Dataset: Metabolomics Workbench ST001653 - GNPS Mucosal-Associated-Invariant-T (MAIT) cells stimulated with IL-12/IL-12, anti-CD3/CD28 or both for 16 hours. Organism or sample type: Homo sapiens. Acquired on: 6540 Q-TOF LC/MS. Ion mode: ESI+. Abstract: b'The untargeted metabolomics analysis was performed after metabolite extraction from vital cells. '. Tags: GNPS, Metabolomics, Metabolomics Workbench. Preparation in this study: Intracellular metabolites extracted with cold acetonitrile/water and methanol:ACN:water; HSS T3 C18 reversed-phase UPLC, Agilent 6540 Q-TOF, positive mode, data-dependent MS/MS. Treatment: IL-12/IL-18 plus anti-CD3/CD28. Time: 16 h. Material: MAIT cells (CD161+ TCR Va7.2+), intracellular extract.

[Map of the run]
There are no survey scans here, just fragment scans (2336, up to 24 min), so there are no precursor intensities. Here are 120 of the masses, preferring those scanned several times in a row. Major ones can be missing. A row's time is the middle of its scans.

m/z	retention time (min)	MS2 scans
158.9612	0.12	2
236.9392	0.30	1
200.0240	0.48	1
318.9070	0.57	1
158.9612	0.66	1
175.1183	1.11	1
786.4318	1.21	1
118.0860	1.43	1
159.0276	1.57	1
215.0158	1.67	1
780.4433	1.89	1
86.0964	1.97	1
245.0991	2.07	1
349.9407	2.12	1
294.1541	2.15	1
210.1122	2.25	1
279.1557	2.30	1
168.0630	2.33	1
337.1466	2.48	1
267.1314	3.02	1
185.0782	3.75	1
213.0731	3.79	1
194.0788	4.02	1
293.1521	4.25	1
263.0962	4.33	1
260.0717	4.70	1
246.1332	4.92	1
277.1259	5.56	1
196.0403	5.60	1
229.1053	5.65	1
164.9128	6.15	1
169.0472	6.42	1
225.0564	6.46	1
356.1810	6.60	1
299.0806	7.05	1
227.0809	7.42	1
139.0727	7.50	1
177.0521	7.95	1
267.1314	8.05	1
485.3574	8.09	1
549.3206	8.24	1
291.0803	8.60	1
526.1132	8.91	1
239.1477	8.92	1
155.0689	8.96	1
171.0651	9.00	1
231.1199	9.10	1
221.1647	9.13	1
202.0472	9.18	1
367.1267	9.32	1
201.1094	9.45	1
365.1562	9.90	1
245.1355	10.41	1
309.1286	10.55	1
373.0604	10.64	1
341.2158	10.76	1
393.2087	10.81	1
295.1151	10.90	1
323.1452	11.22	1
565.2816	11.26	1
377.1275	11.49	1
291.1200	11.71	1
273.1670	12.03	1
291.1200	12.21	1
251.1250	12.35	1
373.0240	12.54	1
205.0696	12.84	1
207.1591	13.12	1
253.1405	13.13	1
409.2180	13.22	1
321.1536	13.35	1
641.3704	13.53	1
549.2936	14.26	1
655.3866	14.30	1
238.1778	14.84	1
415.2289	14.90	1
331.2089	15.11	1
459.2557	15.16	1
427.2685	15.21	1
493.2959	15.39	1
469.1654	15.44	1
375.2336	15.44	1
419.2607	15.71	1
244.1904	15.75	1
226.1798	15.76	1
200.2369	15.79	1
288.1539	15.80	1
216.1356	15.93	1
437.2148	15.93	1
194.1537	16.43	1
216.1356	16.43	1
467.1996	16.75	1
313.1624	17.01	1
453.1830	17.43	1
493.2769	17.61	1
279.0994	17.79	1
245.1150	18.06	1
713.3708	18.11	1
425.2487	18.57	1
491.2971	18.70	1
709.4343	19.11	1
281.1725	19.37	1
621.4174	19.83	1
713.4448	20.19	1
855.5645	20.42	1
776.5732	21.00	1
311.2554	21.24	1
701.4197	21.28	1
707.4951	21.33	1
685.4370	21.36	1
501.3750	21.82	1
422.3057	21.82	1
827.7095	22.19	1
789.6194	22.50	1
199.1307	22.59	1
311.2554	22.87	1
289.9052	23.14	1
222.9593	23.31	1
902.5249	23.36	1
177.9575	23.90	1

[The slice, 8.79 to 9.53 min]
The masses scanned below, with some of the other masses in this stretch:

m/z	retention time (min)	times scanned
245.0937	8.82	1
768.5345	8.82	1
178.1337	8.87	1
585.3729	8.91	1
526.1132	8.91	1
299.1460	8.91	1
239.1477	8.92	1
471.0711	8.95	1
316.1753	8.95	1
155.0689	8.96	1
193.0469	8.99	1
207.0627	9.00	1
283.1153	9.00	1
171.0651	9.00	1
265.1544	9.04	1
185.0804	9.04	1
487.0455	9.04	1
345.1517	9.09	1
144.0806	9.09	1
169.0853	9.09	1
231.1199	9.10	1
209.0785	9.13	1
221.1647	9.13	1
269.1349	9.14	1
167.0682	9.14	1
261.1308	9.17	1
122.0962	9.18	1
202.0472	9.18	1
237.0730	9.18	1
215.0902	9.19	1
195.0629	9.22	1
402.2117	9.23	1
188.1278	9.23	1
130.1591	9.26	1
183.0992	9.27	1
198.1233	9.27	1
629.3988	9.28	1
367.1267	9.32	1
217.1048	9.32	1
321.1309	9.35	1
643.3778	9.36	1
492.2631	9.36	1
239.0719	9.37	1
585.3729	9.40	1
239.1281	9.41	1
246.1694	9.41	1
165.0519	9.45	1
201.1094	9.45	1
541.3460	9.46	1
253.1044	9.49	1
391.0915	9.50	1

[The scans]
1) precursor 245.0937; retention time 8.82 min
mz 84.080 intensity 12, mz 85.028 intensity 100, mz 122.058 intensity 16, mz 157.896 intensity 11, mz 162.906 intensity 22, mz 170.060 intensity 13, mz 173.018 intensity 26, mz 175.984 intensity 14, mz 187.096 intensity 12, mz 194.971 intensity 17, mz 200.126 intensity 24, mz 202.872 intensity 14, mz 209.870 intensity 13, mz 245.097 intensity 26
Fragments with one fitting formula: 85.028 C4H5O2+, 84.080 C5H10N+. No formula scored well. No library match.

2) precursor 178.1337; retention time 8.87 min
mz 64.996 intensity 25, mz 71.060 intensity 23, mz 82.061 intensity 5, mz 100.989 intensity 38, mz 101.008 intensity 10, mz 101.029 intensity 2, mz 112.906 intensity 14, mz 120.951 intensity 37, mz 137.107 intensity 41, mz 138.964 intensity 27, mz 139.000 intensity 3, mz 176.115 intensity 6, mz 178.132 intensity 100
Fragments with one fitting formula: 137.107 C8H13N2+, 71.060 C3H7N2+. No formula scored well. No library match.

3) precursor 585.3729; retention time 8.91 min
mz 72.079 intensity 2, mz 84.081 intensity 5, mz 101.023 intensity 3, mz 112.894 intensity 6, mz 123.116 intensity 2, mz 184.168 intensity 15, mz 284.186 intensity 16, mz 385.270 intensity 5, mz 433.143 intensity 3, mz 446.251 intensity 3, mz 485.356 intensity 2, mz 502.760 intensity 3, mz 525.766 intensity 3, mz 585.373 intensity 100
Fragments with one fitting formula: 101.023 C4H5O3+, 84.081 C5H10N+. Possible markers: 84.081 (lysine or pipecolate immonium). No formula scored well. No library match.

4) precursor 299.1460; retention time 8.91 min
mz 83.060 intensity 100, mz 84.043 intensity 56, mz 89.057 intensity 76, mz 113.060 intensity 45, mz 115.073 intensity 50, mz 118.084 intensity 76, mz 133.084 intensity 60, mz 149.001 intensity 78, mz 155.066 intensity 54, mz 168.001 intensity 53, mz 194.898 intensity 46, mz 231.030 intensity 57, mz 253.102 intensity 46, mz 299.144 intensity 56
Fragments with one fitting formula: 113.060 C6H9O2+, 83.060 C4H7N2+. No formula scored well. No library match.

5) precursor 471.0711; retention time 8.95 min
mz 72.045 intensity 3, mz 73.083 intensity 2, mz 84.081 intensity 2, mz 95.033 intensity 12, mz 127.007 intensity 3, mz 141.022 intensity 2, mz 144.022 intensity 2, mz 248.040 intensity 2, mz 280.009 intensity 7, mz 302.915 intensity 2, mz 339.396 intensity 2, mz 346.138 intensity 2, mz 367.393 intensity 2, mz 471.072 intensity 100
Fragments with one fitting formula: 84.081 C5H10N+, 72.045 C3H6NO+. No formula scored well. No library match.

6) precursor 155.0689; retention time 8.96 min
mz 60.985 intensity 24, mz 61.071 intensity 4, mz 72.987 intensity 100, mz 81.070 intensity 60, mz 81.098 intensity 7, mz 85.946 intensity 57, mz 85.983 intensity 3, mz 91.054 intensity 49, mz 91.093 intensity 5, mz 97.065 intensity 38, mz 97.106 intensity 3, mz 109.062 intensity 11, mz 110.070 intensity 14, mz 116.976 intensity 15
Fragments with one fitting formula: 110.070 C5H8N3+, 97.065 C6H9O+, 91.054 C7H7+, 81.070 C6H9+. Possible markers: 91.054 (benzyl or tropylium). No formula scored well. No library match.

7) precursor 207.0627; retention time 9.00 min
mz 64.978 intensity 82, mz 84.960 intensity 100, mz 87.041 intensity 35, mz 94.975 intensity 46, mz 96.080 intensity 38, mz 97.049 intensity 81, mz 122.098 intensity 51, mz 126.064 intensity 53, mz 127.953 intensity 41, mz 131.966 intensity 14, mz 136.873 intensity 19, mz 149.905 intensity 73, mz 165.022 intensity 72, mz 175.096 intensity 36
Tentative composition C9H12NaO4+. This ion alone may not settle the call. Much of the strong signal is not assigned to this ion.

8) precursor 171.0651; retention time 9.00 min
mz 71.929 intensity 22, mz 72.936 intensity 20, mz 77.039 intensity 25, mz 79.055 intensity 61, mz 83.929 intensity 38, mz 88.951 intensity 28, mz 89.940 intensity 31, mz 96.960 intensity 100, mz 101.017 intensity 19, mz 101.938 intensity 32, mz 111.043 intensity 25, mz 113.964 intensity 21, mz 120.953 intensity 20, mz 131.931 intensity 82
Tentative composition C8H11O4+. Much of the strong signal is not assigned to this ion.

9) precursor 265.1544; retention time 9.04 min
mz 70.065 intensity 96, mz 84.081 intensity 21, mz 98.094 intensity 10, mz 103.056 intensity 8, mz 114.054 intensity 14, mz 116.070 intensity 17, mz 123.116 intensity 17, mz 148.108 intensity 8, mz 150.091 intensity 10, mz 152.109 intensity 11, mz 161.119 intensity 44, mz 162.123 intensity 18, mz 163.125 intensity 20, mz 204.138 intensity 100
Tentative composition C14H21N2O3+. Confidence 0.89.
Assigned peaks: 70.065 = C4H8N+; 84.081 = C5H10N+; 116.070 = C5H10NO2+; 150.091 = C9H12NO+; 161.119 = C11H15N+•; 204.138 = C13H18NO+

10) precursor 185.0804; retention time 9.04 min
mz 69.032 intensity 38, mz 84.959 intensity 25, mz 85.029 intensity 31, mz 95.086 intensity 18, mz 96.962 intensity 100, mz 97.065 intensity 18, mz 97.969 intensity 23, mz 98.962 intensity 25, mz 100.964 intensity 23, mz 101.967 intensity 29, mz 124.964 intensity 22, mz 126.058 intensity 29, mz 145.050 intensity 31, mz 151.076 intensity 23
Tentative composition C9H13O4+. Much of the strong signal is not assigned to this ion.

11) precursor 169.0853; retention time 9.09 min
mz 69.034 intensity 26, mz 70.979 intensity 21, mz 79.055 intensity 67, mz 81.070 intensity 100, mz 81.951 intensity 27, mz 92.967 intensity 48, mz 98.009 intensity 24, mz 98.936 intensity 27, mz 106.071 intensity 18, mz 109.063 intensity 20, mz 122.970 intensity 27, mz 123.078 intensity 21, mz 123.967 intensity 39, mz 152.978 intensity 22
Ion C9H13O3+, likely [M+H]+ of C9H12O3; structure open. Much of the strong signal is not assigned to this ion.

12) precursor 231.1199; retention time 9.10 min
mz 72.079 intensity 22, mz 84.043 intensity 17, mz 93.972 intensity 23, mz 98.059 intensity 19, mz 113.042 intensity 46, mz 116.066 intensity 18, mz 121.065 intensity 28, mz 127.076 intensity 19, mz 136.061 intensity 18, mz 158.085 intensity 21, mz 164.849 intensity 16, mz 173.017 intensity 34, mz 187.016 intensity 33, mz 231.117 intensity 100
No formula scored well. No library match.

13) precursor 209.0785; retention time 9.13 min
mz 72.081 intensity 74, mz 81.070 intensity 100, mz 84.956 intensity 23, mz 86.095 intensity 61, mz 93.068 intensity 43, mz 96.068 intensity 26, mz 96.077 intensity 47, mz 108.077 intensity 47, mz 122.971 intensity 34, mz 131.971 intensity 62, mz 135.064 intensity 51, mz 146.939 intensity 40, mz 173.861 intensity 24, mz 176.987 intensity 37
Fragments with one fitting formula: 81.070 C6H9+, 72.081 C4H10N+. No formula scored well. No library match.

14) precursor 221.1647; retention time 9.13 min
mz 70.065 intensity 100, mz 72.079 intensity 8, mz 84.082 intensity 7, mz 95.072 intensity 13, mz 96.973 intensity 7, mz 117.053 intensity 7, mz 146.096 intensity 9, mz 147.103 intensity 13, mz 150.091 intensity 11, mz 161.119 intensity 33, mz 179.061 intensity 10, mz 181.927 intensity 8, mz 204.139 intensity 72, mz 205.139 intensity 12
Ion C13H21N2O+, likely [M+H]+ of C13H20N2O; structure open. Confidence 0.81.
Assigned peaks: 70.065 = C4H8N+; 146.096 = C10H12N+; 147.103 = C10H13N+•; 150.091 = C9H12NO+; 161.119 = C11H15N+•; 204.139 = C13H18NO+

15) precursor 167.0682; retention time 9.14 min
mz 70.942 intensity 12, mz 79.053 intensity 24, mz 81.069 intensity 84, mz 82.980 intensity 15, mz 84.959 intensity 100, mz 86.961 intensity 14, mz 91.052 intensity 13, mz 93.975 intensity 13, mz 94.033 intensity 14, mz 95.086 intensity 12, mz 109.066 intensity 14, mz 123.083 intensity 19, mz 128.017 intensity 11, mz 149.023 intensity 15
Fragments with one fitting formula: 81.069 C6H9+, 79.053 C6H7+. No formula scored well. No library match.

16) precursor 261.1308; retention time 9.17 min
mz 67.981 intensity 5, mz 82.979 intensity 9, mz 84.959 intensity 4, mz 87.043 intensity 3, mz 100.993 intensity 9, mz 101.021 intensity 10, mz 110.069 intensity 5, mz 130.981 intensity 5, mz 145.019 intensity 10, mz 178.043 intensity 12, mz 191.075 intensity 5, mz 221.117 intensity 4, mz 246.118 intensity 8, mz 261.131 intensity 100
Fragments with one fitting formula: 87.043 C4H7O2+. No formula scored well. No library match.

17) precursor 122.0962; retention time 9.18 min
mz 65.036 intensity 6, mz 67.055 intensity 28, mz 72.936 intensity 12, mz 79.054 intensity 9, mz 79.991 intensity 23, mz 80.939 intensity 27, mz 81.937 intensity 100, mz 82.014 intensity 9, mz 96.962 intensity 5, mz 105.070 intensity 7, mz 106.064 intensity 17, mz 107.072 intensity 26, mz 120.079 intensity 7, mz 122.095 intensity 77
Tentative composition C8H12N+. Much of the strong signal is not assigned to this ion.

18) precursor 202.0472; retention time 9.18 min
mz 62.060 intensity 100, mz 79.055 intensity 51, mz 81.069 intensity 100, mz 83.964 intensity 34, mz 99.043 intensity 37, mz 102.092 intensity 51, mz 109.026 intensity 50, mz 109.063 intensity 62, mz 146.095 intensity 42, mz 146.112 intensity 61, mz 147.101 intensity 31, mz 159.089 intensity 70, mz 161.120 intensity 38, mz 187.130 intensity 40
Fragments with one fitting formula: 79.055 C6H7+, 62.060 C2H8NO+. No formula scored well. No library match.

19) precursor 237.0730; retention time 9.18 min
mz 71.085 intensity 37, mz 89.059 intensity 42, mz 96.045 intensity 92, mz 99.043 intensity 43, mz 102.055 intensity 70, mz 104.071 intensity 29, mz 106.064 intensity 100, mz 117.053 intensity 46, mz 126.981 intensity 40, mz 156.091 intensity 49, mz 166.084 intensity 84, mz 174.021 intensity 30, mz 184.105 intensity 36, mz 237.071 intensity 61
Fragments with one fitting formula: 106.064 C7H8N+, 104.071 C4H10NO2+, 102.055 C4H8NO2+, 96.045 C5H6NO+, 89.059 C4H9O2+, 71.085 C5H11+. Possible markers: 89.059 (polyethylene glycol unit). No formula scored well. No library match.

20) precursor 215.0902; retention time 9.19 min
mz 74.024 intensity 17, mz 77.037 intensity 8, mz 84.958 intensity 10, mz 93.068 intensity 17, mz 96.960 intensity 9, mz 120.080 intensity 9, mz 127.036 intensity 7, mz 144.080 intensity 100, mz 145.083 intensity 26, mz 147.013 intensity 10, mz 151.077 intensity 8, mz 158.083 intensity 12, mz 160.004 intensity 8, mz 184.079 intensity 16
Fragments with one fitting formula: 144.080 C10H10N+, 120.080 C8H10N+. No formula scored well. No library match.

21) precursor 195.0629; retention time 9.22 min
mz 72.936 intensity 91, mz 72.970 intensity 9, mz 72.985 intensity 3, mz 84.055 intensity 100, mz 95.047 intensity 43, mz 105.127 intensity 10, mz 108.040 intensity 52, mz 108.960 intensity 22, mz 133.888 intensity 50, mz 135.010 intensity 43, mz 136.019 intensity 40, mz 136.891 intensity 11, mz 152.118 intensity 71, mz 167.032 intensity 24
Tentative composition C8H12NaO4+. This ion alone may not settle the call. Much of the strong signal is not assigned to this ion.

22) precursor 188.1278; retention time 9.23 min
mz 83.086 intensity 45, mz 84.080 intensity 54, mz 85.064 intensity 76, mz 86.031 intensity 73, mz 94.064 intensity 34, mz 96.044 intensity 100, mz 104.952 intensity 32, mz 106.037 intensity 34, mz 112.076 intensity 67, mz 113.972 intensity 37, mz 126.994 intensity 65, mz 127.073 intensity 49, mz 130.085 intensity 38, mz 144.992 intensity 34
Ion C9H18NO3+, likely [M+H]+ of C9H17NO3; structure open.

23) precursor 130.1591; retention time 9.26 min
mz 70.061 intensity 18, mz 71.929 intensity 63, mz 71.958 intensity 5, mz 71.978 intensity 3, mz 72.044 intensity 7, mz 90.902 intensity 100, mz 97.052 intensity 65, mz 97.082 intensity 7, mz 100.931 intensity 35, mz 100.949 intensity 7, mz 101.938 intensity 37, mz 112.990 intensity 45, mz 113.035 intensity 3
Tentative composition C8H20N+. Much of the strong signal is not assigned to this ion.

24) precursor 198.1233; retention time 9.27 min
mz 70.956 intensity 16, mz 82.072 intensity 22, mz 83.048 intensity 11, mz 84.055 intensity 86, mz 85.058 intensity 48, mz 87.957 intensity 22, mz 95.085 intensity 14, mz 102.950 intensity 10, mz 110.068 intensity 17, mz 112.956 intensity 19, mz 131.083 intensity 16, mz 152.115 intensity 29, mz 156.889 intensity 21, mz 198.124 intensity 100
Tentative composition C9H16N3O2+.

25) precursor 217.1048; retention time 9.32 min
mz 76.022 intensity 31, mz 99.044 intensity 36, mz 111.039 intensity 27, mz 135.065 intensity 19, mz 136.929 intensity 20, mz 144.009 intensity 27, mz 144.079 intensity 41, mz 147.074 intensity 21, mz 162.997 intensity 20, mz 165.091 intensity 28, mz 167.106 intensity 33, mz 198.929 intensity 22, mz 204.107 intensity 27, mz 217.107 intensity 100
No formula scored well. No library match.

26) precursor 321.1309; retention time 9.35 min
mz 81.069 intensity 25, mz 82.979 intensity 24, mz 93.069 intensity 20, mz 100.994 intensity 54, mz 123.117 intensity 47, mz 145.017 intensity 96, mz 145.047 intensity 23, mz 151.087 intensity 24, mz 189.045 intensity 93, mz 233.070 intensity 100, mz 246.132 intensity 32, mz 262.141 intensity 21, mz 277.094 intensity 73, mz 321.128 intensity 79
Fragments with one fitting formula: 123.117 C9H15+, 93.069 C7H9+, 81.069 C6H9+. No formula scored well. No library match.

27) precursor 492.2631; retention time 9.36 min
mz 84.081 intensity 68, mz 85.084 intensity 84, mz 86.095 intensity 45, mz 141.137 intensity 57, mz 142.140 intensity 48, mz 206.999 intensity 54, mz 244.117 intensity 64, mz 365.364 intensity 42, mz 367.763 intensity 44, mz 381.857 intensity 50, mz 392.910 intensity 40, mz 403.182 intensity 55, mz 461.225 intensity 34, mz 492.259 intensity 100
Fragments with one fitting formula: 84.081 C5H10N+. Possible markers: 84.081 (lysine or pipecolate immonium). No formula scored well. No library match.

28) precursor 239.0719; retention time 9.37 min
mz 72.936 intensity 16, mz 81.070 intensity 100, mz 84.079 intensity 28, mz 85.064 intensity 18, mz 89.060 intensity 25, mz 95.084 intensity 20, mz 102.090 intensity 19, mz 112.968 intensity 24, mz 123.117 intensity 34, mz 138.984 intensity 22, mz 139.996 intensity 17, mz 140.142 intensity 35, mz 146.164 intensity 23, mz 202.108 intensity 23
Fragments with one fitting formula: 89.060 C4H9O2+, 81.070 C6H9+. Possible markers: 89.060 (polyethylene glycol unit). No formula scored well. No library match.

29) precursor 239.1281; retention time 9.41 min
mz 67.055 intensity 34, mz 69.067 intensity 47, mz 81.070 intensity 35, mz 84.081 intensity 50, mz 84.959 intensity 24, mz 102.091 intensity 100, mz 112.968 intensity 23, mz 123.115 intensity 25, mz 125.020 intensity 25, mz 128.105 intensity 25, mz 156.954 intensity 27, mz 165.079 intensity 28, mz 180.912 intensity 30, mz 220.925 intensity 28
Fragments with one fitting formula: 84.081 C5H10N+, 81.070 C6H9+, 67.055 C5H7+. Possible markers: 84.081 (lysine or pipecolate immonium). No formula scored well. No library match.

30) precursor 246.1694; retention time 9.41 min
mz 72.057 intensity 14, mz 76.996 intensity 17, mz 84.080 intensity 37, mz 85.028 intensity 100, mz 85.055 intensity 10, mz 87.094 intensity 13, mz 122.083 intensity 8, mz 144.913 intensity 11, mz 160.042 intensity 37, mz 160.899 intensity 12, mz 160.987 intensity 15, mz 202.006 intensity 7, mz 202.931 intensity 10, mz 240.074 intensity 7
The ion is C12H24NO4+. Confidence 0.97.
Assigned peaks: 84.080 = C5H10N+; 85.028 = C4H5O2+

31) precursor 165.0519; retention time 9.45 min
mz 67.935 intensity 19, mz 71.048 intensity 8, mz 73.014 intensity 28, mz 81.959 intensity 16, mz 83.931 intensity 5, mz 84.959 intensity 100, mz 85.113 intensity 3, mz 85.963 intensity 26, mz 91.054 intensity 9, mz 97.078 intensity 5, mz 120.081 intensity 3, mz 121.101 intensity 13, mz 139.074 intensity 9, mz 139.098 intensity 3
No formula scored well. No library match.

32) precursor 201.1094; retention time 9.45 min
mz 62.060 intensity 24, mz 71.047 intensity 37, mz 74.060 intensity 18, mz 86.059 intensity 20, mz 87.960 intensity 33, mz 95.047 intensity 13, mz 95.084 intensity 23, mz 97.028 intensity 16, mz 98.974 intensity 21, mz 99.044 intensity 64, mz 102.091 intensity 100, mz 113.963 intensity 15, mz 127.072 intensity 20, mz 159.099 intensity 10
Precursor loses C2H2O to 159.099. Fragments with one fitting formula: 62.060 C2H8NO+. No formula scored well. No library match.

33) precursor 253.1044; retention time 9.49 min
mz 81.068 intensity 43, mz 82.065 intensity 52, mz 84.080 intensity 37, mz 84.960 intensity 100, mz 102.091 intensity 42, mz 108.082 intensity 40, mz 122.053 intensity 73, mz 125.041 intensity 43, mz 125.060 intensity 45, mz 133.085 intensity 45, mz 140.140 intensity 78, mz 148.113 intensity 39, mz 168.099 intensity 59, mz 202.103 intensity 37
Fragments with one fitting formula: 84.080 C5H10N+, 82.065 C5H8N+. Possible markers: 84.080 (lysine or pipecolate immonium). No formula scored well. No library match.

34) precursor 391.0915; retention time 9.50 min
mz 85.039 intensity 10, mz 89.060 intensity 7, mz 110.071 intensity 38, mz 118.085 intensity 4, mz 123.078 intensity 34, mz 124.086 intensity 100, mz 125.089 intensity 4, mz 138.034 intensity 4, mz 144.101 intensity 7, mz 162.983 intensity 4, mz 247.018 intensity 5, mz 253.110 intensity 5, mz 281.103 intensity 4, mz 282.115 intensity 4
Fragments with one fitting formula: 124.086 C6H10N3+, 110.071 C5H8N3+, 89.060 C4H9O2+, 85.039 C3H5N2O+. Possible markers: 110.071 (histidine immonium). Ranked ion formulas (unconfirmed): C13H19N4O8S+ 0.14. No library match.

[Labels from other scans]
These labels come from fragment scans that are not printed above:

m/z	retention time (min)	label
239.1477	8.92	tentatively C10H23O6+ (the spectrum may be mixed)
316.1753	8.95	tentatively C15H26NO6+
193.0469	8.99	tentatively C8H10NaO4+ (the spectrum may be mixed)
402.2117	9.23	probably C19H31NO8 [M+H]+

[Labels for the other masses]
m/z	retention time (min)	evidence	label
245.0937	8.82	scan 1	unlabelled
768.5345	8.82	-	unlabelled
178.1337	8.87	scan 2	unlabelled
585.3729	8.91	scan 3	unlabelled
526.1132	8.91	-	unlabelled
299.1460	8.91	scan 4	unlabelled
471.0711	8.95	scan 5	unlabelled
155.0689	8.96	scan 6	unlabelled
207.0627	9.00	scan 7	tentatively C9H12NaO4+ (the spectrum may be mixed)
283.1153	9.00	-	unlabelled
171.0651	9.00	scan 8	tentatively C8H11O4+ (the spectrum may be mixed)
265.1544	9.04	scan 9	tentatively C14H21N2O3+
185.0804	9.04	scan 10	tentatively C9H13O4+ (the spectrum may be mixed), in a PEG-type series, so probably a contaminant
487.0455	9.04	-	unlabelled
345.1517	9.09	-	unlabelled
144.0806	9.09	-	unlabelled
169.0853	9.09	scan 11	probably C9H12O3 [M+H]+ (the spectrum may be mixed)
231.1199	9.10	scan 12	unlabelled
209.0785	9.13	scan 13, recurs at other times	unlabelled (perhaps background, or a peak's tail)
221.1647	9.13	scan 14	probably C13H20N2O [M+H]+
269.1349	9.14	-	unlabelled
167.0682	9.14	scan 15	unlabelled
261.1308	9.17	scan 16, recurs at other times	unlabelled (perhaps background, or a peak's tail)
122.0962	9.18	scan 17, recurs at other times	tentatively C8H12N+ (the spectrum may be mixed) (perhaps background, or a peak's tail)
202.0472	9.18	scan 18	unlabelled
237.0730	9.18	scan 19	unlabelled
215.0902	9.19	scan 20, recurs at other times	unlabelled (perhaps background, or a peak's tail)
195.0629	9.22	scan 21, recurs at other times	tentatively C8H12NaO4+ (the spectrum may be mixed) (perhaps background, or a peak's tail)
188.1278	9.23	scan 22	probably C9H17NO3 [M+H]+
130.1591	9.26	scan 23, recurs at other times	tentatively C8H20N+ (the spectrum may be mixed) (perhaps background, or a peak's tail)
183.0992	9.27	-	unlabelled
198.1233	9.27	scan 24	tentatively C9H16N3O2+
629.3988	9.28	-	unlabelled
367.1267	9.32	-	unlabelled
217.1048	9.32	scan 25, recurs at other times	unlabelled (perhaps background, or a peak's tail)
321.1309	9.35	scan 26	unlabelled
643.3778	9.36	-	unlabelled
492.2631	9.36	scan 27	unlabelled
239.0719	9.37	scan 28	unlabelled
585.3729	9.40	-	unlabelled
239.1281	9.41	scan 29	unlabelled
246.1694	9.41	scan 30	C12H24NO4+
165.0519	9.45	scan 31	unlabelled
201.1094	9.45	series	probably a PEG-type polymer or detergent, in a series with steps of C2H4O
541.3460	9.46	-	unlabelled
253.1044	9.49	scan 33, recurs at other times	unlabelled (perhaps background, or a peak's tail)
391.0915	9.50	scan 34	unlabelled